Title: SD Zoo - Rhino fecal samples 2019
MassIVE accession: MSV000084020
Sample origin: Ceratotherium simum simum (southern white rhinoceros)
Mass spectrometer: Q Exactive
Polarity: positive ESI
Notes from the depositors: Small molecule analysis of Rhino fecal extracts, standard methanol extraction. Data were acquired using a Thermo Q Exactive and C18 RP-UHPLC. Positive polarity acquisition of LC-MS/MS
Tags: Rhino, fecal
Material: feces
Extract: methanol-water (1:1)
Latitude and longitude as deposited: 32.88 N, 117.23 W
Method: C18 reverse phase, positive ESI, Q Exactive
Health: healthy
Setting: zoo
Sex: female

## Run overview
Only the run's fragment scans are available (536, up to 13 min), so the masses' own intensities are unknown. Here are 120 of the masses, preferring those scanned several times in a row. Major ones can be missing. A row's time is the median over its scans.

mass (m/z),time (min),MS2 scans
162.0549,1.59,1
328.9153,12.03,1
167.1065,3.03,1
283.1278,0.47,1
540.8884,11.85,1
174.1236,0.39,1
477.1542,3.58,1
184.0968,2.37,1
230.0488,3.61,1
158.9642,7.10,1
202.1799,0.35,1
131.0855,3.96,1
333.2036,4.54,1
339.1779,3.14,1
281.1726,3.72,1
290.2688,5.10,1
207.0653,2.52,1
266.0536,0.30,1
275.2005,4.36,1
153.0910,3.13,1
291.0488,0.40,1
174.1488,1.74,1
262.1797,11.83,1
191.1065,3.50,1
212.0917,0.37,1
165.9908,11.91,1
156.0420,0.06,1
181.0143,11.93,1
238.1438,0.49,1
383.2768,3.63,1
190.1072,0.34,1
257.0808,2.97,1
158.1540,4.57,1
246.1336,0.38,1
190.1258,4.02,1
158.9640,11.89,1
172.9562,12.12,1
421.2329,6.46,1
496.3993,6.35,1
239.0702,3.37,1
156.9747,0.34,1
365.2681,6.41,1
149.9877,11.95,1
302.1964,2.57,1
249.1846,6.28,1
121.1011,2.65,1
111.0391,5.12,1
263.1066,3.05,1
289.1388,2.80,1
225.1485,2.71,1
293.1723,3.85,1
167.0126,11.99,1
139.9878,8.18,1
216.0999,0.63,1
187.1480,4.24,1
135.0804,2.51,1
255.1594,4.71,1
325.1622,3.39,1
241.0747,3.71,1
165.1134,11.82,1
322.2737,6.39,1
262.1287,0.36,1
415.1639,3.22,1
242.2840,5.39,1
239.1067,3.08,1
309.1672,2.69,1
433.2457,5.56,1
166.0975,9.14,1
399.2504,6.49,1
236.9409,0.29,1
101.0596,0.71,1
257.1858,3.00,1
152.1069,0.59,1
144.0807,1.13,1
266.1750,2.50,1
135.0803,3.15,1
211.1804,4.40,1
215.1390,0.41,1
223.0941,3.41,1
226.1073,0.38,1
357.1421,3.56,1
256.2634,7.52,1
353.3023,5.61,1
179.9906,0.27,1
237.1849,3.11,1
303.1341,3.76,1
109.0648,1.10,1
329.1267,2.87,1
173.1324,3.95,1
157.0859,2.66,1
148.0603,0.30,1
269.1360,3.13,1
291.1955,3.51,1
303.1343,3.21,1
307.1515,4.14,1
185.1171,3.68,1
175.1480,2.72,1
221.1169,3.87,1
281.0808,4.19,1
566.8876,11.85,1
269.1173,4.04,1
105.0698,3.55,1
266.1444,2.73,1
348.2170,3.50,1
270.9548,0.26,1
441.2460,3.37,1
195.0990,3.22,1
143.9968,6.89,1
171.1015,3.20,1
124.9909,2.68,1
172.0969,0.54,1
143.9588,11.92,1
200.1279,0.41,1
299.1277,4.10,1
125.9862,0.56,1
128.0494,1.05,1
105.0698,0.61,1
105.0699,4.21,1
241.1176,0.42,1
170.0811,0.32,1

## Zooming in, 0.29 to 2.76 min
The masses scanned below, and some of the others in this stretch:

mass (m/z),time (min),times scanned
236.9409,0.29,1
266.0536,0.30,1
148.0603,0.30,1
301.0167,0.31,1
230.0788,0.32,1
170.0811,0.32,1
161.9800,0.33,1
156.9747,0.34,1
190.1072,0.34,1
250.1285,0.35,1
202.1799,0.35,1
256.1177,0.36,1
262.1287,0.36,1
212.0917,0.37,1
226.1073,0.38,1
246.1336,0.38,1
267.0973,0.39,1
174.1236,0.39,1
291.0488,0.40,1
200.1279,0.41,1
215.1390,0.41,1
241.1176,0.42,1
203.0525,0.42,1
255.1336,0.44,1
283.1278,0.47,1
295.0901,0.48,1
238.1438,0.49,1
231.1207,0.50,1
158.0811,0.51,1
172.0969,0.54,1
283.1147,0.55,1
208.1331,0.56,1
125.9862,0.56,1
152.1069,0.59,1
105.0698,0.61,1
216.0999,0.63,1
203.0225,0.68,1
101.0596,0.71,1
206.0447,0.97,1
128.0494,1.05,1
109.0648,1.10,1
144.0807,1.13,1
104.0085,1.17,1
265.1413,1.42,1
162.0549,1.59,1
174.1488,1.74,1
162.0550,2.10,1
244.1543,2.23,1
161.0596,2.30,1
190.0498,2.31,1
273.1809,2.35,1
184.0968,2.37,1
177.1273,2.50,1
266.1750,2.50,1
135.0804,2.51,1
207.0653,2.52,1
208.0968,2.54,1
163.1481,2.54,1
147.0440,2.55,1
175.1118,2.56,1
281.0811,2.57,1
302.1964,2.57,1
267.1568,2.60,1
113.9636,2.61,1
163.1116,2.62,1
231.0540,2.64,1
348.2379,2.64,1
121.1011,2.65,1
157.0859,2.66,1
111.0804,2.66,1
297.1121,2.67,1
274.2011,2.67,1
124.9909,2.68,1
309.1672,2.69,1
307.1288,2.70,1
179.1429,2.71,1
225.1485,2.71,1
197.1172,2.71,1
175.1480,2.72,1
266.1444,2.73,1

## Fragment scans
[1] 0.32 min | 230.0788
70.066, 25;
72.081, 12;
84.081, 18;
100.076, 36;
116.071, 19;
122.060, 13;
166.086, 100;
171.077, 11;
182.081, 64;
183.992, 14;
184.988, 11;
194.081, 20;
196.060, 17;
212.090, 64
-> Tentative composition C11H13NNaO3+. This scan alone may not settle the call.
Annotated peaks:
- m/z 194.081 C10H12NO3+
- m/z 182.081 C9H12NO3+
- m/z 166.086 C9H12NO2+
- m/z 122.060 C7H8NO+
- m/z 116.071 C5H10NO2+
- m/z 100.076 C5H10NO+
- m/z 84.081 C5H10N+
- m/z 72.081 C4H10N+
- m/z 70.066 C4H8N+

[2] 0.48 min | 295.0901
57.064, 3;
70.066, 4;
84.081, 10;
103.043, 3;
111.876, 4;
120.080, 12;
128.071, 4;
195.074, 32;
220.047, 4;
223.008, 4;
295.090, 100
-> Tentative composition C11H16N2NaO6+. This ion alone may not settle the call.
Annotated peaks:
- m/z 295.090 precursor
- m/z 223.008 C7H6NNaO6+•
- m/z 195.074 C7H12N2NaO3+
- m/z 128.071 C6H10NO2+
- m/z 120.080 C8H10N+
- m/z 84.081 C5H10N+
- m/z 70.066 C4H8N+

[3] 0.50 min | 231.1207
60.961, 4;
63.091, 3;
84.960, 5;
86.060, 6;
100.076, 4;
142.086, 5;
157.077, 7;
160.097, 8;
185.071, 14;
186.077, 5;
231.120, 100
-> Low-mass fragments fit 160.097 C7H14NO3+, 100.076 C5H10NO+, 86.060 C4H8NO+.

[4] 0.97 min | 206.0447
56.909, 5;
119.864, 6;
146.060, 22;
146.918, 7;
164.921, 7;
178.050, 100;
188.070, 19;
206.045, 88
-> [M+H]+ of C10H7NO4; best candidate, uncertain: xanthurenic acid, O=C(O)c1cc(O)c2cccc(O)c2n1. Likely class: Quinolines and derivatives.
Annotated peaks:
- m/z 206.045 precursor
- m/z 178.050 C9H8NO3+
Ranked candidates for C10H7NO4 [M+H]+:
- 58% xanthurenic acid, O=C(O)c1cc(O)c2cccc(O)c2n1
- 42% something else

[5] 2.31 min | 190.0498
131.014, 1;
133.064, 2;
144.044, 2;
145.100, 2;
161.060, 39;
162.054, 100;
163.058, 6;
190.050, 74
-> [M+H]+ of C10H7NO3; best candidate, uncertain: Kynurenic acid, O=C(O)c1cc(=O)c2ccccc2[nH]1.
Annotated peaks:
- m/z 190.050 precursor
- m/z 162.054 C9H8NO2+
Ranked candidates for C10H7NO3 [M+H]+:
- 61% Kynurenic acid, O=C(O)c1cc(=O)c2ccccc2[nH]1
- 5% 8-hydroxy-2-quinolinecarboxylic acid, O=C(O)c1ccc2cccc(O)c2n1
- 4% 8-amino-4-hydroxynaphthalene-1,2-dione, Nc1cccc2c1C(=O)C(=O)C=C2O
- 30% something else

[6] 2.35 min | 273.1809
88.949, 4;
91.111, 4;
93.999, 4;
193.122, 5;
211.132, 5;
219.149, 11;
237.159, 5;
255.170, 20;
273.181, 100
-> Ion formula C13H25N2O4+; adduct and structure open.
Annotated peaks:
- m/z 273.181 precursor
- m/z 255.170 C13H23N2O3+
- m/z 237.159 C13H21N2O2+
- m/z 219.149 C13H19N2O+
- m/z 211.132 C12H19O3+
- m/z 193.122 C12H17O2+

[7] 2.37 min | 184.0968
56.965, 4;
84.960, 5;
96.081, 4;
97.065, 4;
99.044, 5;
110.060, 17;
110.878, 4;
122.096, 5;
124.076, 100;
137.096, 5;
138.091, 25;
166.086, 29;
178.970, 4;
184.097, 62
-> C9H14NO3+; most likely C9H13NO3 as [M+H]+. No structure assigned.
Annotated peaks:
- m/z 184.097 precursor
- m/z 166.086 C9H12NO2+
- m/z 138.091 C8H12NO+
- m/z 124.076 C7H10NO+
- m/z 122.096 C8H12N+
- m/z 110.060 C6H8NO+
- m/z 99.044 C5H7O2+
- m/z 97.065 C6H9O+
- m/z 96.081 C6H10N+
Ranked candidates for C9H13NO3 [M+H]+:
- 7% CC1(C)OC(=O)C2C(=O)NCCC21
- 4% O=C(O)CC12CCCN1C(=O)CC2 (in silico)
- 89% something else

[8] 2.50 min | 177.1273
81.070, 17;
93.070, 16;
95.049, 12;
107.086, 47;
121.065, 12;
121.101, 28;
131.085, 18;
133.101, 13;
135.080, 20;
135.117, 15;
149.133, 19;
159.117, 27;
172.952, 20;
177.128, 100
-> Ion formula C12H17O+; adduct and structure open.
Annotated peaks:
- m/z 177.128 precursor
- m/z 159.117 C12H15+
- m/z 149.133 C11H17+
- m/z 135.117 C10H15+
- m/z 135.080 C9H11O+
- m/z 133.101 C10H13+
- m/z 131.085 C10H11+
- m/z 121.101 C9H13+
- m/z 121.065 C8H9O+
- m/z 107.086 C8H11+
- m/z 95.049 C6H7O+
- m/z 93.070 C7H9+
- m/z 81.070 C6H9+

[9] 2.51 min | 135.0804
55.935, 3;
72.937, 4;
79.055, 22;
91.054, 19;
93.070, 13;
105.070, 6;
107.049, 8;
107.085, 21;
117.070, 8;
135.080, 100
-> Ion formula C9H11O+; adduct and structure open.
Annotated peaks:
- m/z 135.080 precursor
- m/z 117.070 C9H9+
- m/z 107.085 C8H11+
- m/z 107.049 C7H7O+
- m/z 105.070 C8H9+
- m/z 93.070 C7H9+
- m/z 91.054 C7H7+
- m/z 79.055 C6H7+

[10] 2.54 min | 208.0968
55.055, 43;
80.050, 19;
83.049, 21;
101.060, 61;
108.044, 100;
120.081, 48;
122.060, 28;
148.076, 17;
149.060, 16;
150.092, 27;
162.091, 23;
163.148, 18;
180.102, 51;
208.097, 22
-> Ion formula C11H14NO3+; adduct and structure open.
Annotated peaks:
- m/z 208.097 precursor
- m/z 180.102 C10H14NO2+
- m/z 162.091 C10H12NO+
- m/z 150.092 C9H12NO+
- m/z 149.060 C9H9O2+
- m/z 148.076 C9H10NO+
- m/z 122.060 C7H8NO+
- m/z 120.081 C8H10N+
- m/z 108.044 C6H6NO+
- m/z 101.060 C5H9O2+
- m/z 83.049 C5H7O+
- m/z 80.050 C5H6N+
- m/z 55.055 C4H7+
Ranked candidates:
- 6% 5-[2-formyl-5-(hydroxymethyl)pyrrol-1-yl]pentanoic acid, O=Cc1ccc(CO)n1CCCCC(=O)O as [M+H-H2O]+ (in silico)
- 6% CC(C)C1C(=O)OCc2ccc(C=O)n21 as [M+H]+
- 3% CC(CC(=O)O)Cn1c(C=O)ccc1CO as [M+H-H2O]+ (in silico)
- 85% something else

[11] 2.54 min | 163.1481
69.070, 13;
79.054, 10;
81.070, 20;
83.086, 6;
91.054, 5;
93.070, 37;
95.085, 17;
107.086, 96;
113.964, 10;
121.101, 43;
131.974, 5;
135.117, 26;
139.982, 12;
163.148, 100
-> Ion formula C12H19+; adduct and structure open.
Annotated peaks:
- m/z 163.148 precursor
- m/z 135.117 C10H15+
- m/z 121.101 C9H13+
- m/z 107.086 C8H11+
- m/z 95.085 C7H11+
- m/z 93.070 C7H9+
- m/z 91.054 C7H7+
- m/z 83.086 C6H11+
- m/z 81.070 C6H9+
- m/z 79.054 C6H7+
- m/z 69.070 C5H9+

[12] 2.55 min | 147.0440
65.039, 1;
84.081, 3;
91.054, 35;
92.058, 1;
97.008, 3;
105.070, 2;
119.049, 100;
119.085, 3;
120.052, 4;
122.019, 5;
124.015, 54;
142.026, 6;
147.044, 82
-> Ion formula C9H7O2+; adduct and structure open.
Annotated peaks:
- m/z 147.044 precursor
- m/z 119.049 C8H7O+
- m/z 91.054 C7H7+

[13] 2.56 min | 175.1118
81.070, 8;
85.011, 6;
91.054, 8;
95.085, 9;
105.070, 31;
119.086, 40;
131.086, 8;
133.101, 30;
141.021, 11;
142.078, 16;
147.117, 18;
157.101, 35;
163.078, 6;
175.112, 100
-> Ion formula C12H15O+; adduct and structure open.
Annotated peaks:
- m/z 175.112 precursor
- m/z 157.101 C12H13+
- m/z 147.117 C11H15+
- m/z 142.078 C11H10+•
- m/z 133.101 C10H13+
- m/z 131.086 C10H11+
- m/z 119.086 C9H11+
- m/z 105.070 C8H9+
- m/z 95.085 C7H11+
- m/z 91.054 C7H7+
- m/z 81.070 C6H9+

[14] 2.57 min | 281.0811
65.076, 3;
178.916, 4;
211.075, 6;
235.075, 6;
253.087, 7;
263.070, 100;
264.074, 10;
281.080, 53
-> C17H13O4+; most likely C17H12O4 as [M+H]+. No structure assigned.
Annotated peaks:
- m/z 281.080 precursor
- m/z 263.070 C17H11O3+
- m/z 253.087 C16H13O3+
- m/z 235.075 C16H11O2+
- m/z 211.075 C14H11O2+

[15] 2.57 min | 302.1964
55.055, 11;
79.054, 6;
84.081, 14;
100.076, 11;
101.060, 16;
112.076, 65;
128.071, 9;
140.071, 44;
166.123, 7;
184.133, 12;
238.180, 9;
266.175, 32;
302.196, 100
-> C15H28NO5+; most likely C15H27NO5 as [M+H]+. No structure assigned. Likely class: Fatty Acyls.
Annotated peaks:
- m/z 302.196 precursor
- m/z 266.175 C15H24NO3+
- m/z 238.180 C14H24NO2+
- m/z 184.133 C10H18NO2+
- m/z 166.123 C10H16NO+
- m/z 140.071 C7H10NO2+
- m/z 128.071 C6H10NO2+
- m/z 112.076 C6H10NO+
- m/z 101.060 C5H9O2+
- m/z 100.076 C5H10NO+
- m/z 84.081 C5H10N+
- m/z 79.054 C6H7+
- m/z 55.055 C4H7+

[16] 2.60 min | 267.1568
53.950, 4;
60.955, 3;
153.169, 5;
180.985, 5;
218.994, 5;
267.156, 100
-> Tentative composition C13H24NaO4+. This scan alone may not settle the call.

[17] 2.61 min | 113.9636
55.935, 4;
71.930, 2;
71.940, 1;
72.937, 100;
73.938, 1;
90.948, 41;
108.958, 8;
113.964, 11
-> Likely iron adduct ion: FeC2H4NO+.

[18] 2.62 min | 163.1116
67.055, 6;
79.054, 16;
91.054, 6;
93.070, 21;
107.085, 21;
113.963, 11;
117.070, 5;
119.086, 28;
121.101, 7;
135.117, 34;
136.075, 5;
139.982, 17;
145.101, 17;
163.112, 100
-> Ion formula C11H15O+; adduct and structure open.
Annotated peaks:
- m/z 163.112 precursor
- m/z 145.101 C11H13+
- m/z 135.117 C10H15+
- m/z 121.101 C9H13+
- m/z 119.086 C9H11+
- m/z 117.070 C9H9+
- m/z 107.085 C8H11+
- m/z 93.070 C7H9+
- m/z 91.054 C7H7+
- m/z 79.054 C6H7+
- m/z 67.055 C5H7+

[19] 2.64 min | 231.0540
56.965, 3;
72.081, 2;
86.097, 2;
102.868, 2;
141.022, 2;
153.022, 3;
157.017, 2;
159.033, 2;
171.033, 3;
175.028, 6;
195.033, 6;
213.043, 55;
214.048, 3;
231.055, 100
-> Likely metal adduct ion.

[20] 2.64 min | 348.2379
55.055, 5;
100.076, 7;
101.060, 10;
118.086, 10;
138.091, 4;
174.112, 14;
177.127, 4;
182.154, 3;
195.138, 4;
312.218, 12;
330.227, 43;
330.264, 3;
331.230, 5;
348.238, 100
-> C17H34NO6+; most likely C17H33NO6 as [M+H]+. No structure assigned. Likely class: Fatty Acyls.
Annotated peaks:
- m/z 348.238 precursor
- m/z 330.227 C17H32NO5+
- m/z 312.218 C17H30NO4+
- m/z 182.154 C11H20NO+
- m/z 177.127 C12H17O+
- m/z 174.112 C8H16NO3+
- m/z 138.091 C8H12NO+
- m/z 118.086 C5H12NO2+
- m/z 101.060 C5H9O2+
- m/z 100.076 C5H10NO+
- m/z 55.055 C4H7+

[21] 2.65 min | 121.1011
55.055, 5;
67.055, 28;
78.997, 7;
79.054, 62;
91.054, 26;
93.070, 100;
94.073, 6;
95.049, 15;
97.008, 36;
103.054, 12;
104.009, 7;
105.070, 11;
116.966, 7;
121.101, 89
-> Ion formula C9H13+; adduct and structure open.
Annotated peaks:
- m/z 121.101 precursor
- m/z 105.070 C8H9+
- m/z 93.070 C7H9+
- m/z 91.054 C7H7+
- m/z 79.054 C6H7+
- m/z 67.055 C5H7+
- m/z 55.055 C4H7+

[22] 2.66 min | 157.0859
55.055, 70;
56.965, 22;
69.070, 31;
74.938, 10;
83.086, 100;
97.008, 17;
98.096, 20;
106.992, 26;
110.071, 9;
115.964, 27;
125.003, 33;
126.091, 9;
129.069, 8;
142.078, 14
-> Ion formula C8H13O3+; adduct and structure open.
Annotated peaks:
- m/z 83.086 C6H11+
- m/z 69.070 C5H9+
- m/z 55.055 C4H7+
Ranked candidates:
- 19% Suberic acid, O=C(O)CCCCCCC(=O)O as [M+H-H2O]+
- 8% 3,3,5-trimethyloxane-2,6-dione, CC1CC(C)(C)C(=O)OC1=O as [M+H]+
- 7% 3-ethyl-3-methyloxane-2,6-dione, CCC1(C)CCC(=O)OC1=O as [M+H]+
- 6% 3,3-dimethyloxepane-2,7-dione, CC1(C)CCCC(=O)OC1=O as [M+H]+
- 60% something else

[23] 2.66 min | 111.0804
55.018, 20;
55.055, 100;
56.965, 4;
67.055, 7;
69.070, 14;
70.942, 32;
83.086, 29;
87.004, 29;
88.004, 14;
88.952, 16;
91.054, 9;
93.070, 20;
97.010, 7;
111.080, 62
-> Ion formula C7H11O+; adduct and structure open.
Annotated peaks:
- m/z 111.080 precursor
- m/z 93.070 C7H9+
- m/z 83.086 C6H11+
- m/z 69.070 C5H9+
- m/z 67.055 C5H7+
- m/z 55.055 C4H7+
- m/z 55.018 C3H3O+

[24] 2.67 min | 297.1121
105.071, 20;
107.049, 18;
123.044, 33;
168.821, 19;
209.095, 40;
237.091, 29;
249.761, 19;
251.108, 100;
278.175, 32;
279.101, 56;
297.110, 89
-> Ion formula C18H17O4+; adduct and structure open.
Annotated peaks:
- m/z 297.110 precursor
- m/z 279.101 C18H15O3+
- m/z 237.091 C16H13O2+
- m/z 209.095 C15H13O+
- m/z 123.044 C7H7O2+
- m/z 107.049 C7H7O+
- m/z 105.071 C8H9+
Ranked candidates for C18H16O4 [M+H]+:
- 20% Cc1coc2c1C(=O)C(=O)c1ccc3c(c1-2)CCCC3CO
- 6% Cc1ccc2c(=O)c3ccc(C)c(CC(=O)O)c3oc2c1C
- 3% Cc1ccc2c(=O)c3c(oc2c1C)C(CC(=O)O)C=CC=C3
- 71% something else

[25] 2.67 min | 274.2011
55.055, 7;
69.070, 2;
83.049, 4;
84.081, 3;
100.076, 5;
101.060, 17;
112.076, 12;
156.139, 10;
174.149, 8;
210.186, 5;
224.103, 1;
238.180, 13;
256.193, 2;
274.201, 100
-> C14H28NO4+; most likely C14H27NO4 as [M+H]+. No structure assigned. Likely class: Fatty Acyls.
Annotated peaks:
- m/z 274.201 precursor
- m/z 238.180 C14H24NO2+
- m/z 210.186 C13H24NO+
- m/z 174.149 C9H20NO2+
- m/z 156.139 C9H18NO+
- m/z 112.076 C6H10NO+
- m/z 101.060 C5H9O2+
- m/z 100.076 C5H10NO+
- m/z 84.081 C5H10N+
- m/z 83.049 C5H7O+
- m/z 69.070 C5H9+
- m/z 55.055 C4H7+
Ranked candidates for C14H27NO4 [M+H]+:
- 16% O=C(O)CCCCCCCCNCCCCC(=O)O (in silico)
- 84% something else

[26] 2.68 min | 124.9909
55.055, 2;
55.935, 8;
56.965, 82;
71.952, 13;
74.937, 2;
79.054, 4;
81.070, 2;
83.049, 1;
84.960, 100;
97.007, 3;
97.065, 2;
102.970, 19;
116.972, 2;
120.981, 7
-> Likely inorganic or metal-containing ion.

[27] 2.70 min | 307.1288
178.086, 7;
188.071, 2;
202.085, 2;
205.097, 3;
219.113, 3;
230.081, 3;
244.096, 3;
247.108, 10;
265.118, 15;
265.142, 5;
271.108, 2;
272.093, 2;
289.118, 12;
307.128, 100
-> C15H19N2O5+; most likely C15H18N2O5 as [M+H]+. No structure assigned.
Annotated peaks:
- m/z 307.128 precursor
- m/z 289.118 C15H17N2O4+
- m/z 272.093 C15H14NO4+
- m/z 271.108 C15H15N2O3+
- m/z 265.118 C13H17N2O4+
- m/z 247.108 C13H15N2O3+
- m/z 244.096 C14H14NO3+
- m/z 230.081 C13H12NO3+
- m/z 219.113 C12H15N2O2+
- m/z 205.097 C11H13N2O2+
- m/z 188.071 C11H10NO2+
- m/z 178.086 C10H12NO2+

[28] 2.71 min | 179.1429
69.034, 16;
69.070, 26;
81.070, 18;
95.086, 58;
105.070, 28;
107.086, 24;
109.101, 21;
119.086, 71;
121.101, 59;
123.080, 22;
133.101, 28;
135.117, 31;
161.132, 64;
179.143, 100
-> Ion formula C12H19O+; adduct and structure open.
Annotated peaks:
- m/z 179.143 precursor
- m/z 161.132 C12H17+
- m/z 135.117 C10H15+
- m/z 133.101 C10H13+
- m/z 123.080 C8H11O+
- m/z 121.101 C9H13+
- m/z 119.086 C9H11+
- m/z 109.101 C8H13+
- m/z 107.086 C8H11+
- m/z 105.070 C8H9+
- m/z 95.086 C7H11+
- m/z 81.070 C6H9+
- m/z 69.070 C5H9+
- m/z 69.034 C4H5O+

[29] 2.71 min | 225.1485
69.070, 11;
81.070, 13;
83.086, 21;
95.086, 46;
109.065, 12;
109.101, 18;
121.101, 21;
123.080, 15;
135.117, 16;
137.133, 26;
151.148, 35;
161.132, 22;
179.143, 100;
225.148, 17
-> C13H21O3+; most likely C13H20O3 as [M+H]+. No structure assigned.
Annotated peaks:
- m/z 225.148 precursor
- m/z 179.143 C12H19O+
- m/z 161.132 C12H17+
- m/z 151.148 C11H19+
- m/z 137.133 C10H17+
- m/z 135.117 C10H15+
- m/z 123.080 C8H11O+
- m/z 121.101 C9H13+
- m/z 109.101 C8H13+
- m/z 109.065 C7H9O+
- m/z 95.086 C7H11+
- m/z 83.086 C6H11+
- m/z 81.070 C6H9+
- m/z 69.070 C5H9+

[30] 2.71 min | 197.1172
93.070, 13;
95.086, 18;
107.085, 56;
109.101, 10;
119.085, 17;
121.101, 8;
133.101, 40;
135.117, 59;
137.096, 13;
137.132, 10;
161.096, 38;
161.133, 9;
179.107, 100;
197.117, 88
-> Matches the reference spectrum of Loliolide. Formula C11H16O3, ion [M+H]+, structure CC1(C)CC(O)CC2(C)OC(=O)C=C12. Compound class: Organoheterocyclic compounds / Benzofurans.
Annotated peaks:
- m/z 197.117 precursor
- m/z 179.107 C11H15O2+
- m/z 161.096 C11H13O+
- m/z 137.096 C9H13O+
- m/z 135.117 C10H15+
- m/z 133.101 C10H13+
- m/z 119.085 C9H11+
- m/z 109.101 C8H13+
- m/z 107.085 C8H11+
- m/z 95.086 C7H11+
- m/z 93.070 C7H9+

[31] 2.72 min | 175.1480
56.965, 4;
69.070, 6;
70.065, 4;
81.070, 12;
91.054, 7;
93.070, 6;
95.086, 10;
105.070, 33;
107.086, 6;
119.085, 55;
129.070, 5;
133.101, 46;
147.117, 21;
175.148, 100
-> Ion formula C13H19+; adduct and structure open.
Annotated peaks:
- m/z 175.148 precursor
- m/z 147.117 C11H15+
- m/z 133.101 C10H13+
- m/z 119.085 C9H11+
- m/z 107.086 C8H11+
- m/z 105.070 C8H9+
- m/z 95.086 C7H11+
- m/z 93.070 C7H9+
- m/z 91.054 C7H7+
- m/z 81.070 C6H9+
- m/z 69.070 C5H9+
Ranked candidates for C13H20O [M+H-H2O]+:
- 12% 2,5,5-trimethyl-1,3,6,7-tetrahydronaphthalen-2-ol, CC1(O)CC=C2C(=CCCC2(C)C)C1
- 3% CC1=CC2=CC(O)CC(C)(C)C2CC1 (in silico)
- 85% something else

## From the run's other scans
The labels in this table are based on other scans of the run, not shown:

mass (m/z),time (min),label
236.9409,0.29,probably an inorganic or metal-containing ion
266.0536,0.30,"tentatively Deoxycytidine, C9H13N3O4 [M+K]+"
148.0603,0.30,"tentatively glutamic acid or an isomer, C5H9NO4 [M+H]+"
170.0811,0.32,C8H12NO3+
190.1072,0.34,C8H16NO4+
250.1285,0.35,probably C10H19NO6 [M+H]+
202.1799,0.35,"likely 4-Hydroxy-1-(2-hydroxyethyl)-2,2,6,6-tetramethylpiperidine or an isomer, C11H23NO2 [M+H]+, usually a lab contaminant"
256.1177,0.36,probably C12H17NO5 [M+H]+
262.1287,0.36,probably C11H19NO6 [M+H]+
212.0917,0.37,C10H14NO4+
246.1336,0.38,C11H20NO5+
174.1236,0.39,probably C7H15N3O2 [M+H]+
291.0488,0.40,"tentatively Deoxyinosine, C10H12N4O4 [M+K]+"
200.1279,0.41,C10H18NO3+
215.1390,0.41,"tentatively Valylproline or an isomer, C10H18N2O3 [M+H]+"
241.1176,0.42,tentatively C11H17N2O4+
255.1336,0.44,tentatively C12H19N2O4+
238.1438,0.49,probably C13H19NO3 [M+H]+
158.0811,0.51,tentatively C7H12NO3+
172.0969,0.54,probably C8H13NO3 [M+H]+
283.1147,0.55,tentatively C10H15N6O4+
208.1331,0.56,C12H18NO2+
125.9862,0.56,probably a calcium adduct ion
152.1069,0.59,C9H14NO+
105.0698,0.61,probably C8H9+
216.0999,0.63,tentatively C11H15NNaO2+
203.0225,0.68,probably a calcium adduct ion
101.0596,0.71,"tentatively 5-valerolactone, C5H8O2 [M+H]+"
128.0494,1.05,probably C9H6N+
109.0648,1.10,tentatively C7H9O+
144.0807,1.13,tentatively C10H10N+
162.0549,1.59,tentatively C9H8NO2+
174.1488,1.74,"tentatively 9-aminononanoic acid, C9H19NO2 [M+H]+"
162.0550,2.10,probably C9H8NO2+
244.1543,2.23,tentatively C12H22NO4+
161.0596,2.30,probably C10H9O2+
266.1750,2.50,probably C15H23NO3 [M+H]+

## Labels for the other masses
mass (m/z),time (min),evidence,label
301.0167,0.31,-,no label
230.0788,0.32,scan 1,tentatively C11H13NNaO3+
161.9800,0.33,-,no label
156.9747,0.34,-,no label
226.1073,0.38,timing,probably [M+H-2H2O]+ of the molecule that gives 262.1287 (C11H19NO6)
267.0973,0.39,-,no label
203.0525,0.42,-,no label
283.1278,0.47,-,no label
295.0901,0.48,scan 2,tentatively C11H16N2NaO6+
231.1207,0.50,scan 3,no label
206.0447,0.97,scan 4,"tentatively xanthurenic acid, C10H7NO4 [M+H]+"
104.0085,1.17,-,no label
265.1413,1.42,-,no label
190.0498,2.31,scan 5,"tentatively Kynurenic acid, C10H7NO3 [M+H]+"
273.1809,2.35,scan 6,C13H25N2O4+
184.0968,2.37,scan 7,probably C9H13NO3 [M+H]+
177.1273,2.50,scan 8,C12H17O+
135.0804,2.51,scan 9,C9H11O+
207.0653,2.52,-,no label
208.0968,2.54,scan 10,C11H14NO3+
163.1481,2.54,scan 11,C12H19+
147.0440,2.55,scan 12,C9H7O2+
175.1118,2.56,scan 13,C12H15O+
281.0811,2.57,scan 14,probably C17H12O4 [M+H]+
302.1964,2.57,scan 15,probably C15H27NO5 [M+H]+
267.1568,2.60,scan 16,tentatively C13H24NaO4+
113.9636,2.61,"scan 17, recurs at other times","probably an iron adduct ion (perhaps background, or a peak's tail)"
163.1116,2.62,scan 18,C11H15O+
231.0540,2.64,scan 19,probably a metal adduct ion
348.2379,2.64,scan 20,probably C17H33NO6 [M+H]+
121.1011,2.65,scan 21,C9H13+
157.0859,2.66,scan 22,C8H13O3+
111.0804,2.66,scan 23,C7H11O+
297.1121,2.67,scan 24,C18H17O4+
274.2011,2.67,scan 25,probably C14H27NO4 [M+H]+
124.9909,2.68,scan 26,probably an inorganic or metal-containing ion
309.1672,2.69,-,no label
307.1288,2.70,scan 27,probably C15H18N2O5 [M+H]+
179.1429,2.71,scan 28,C12H19O+
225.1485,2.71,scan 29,probably C13H20O3 [M+H]+
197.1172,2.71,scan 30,"putatively Loliolide, C11H16O3 [M+H]+"
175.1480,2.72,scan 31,C13H19+
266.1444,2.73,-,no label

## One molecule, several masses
- At 0.36 min, 2 masses probably come from one molecule, C11H19NO6: 262.1287 [M+H]+ and 226.1073 [M+H-2H2O]+.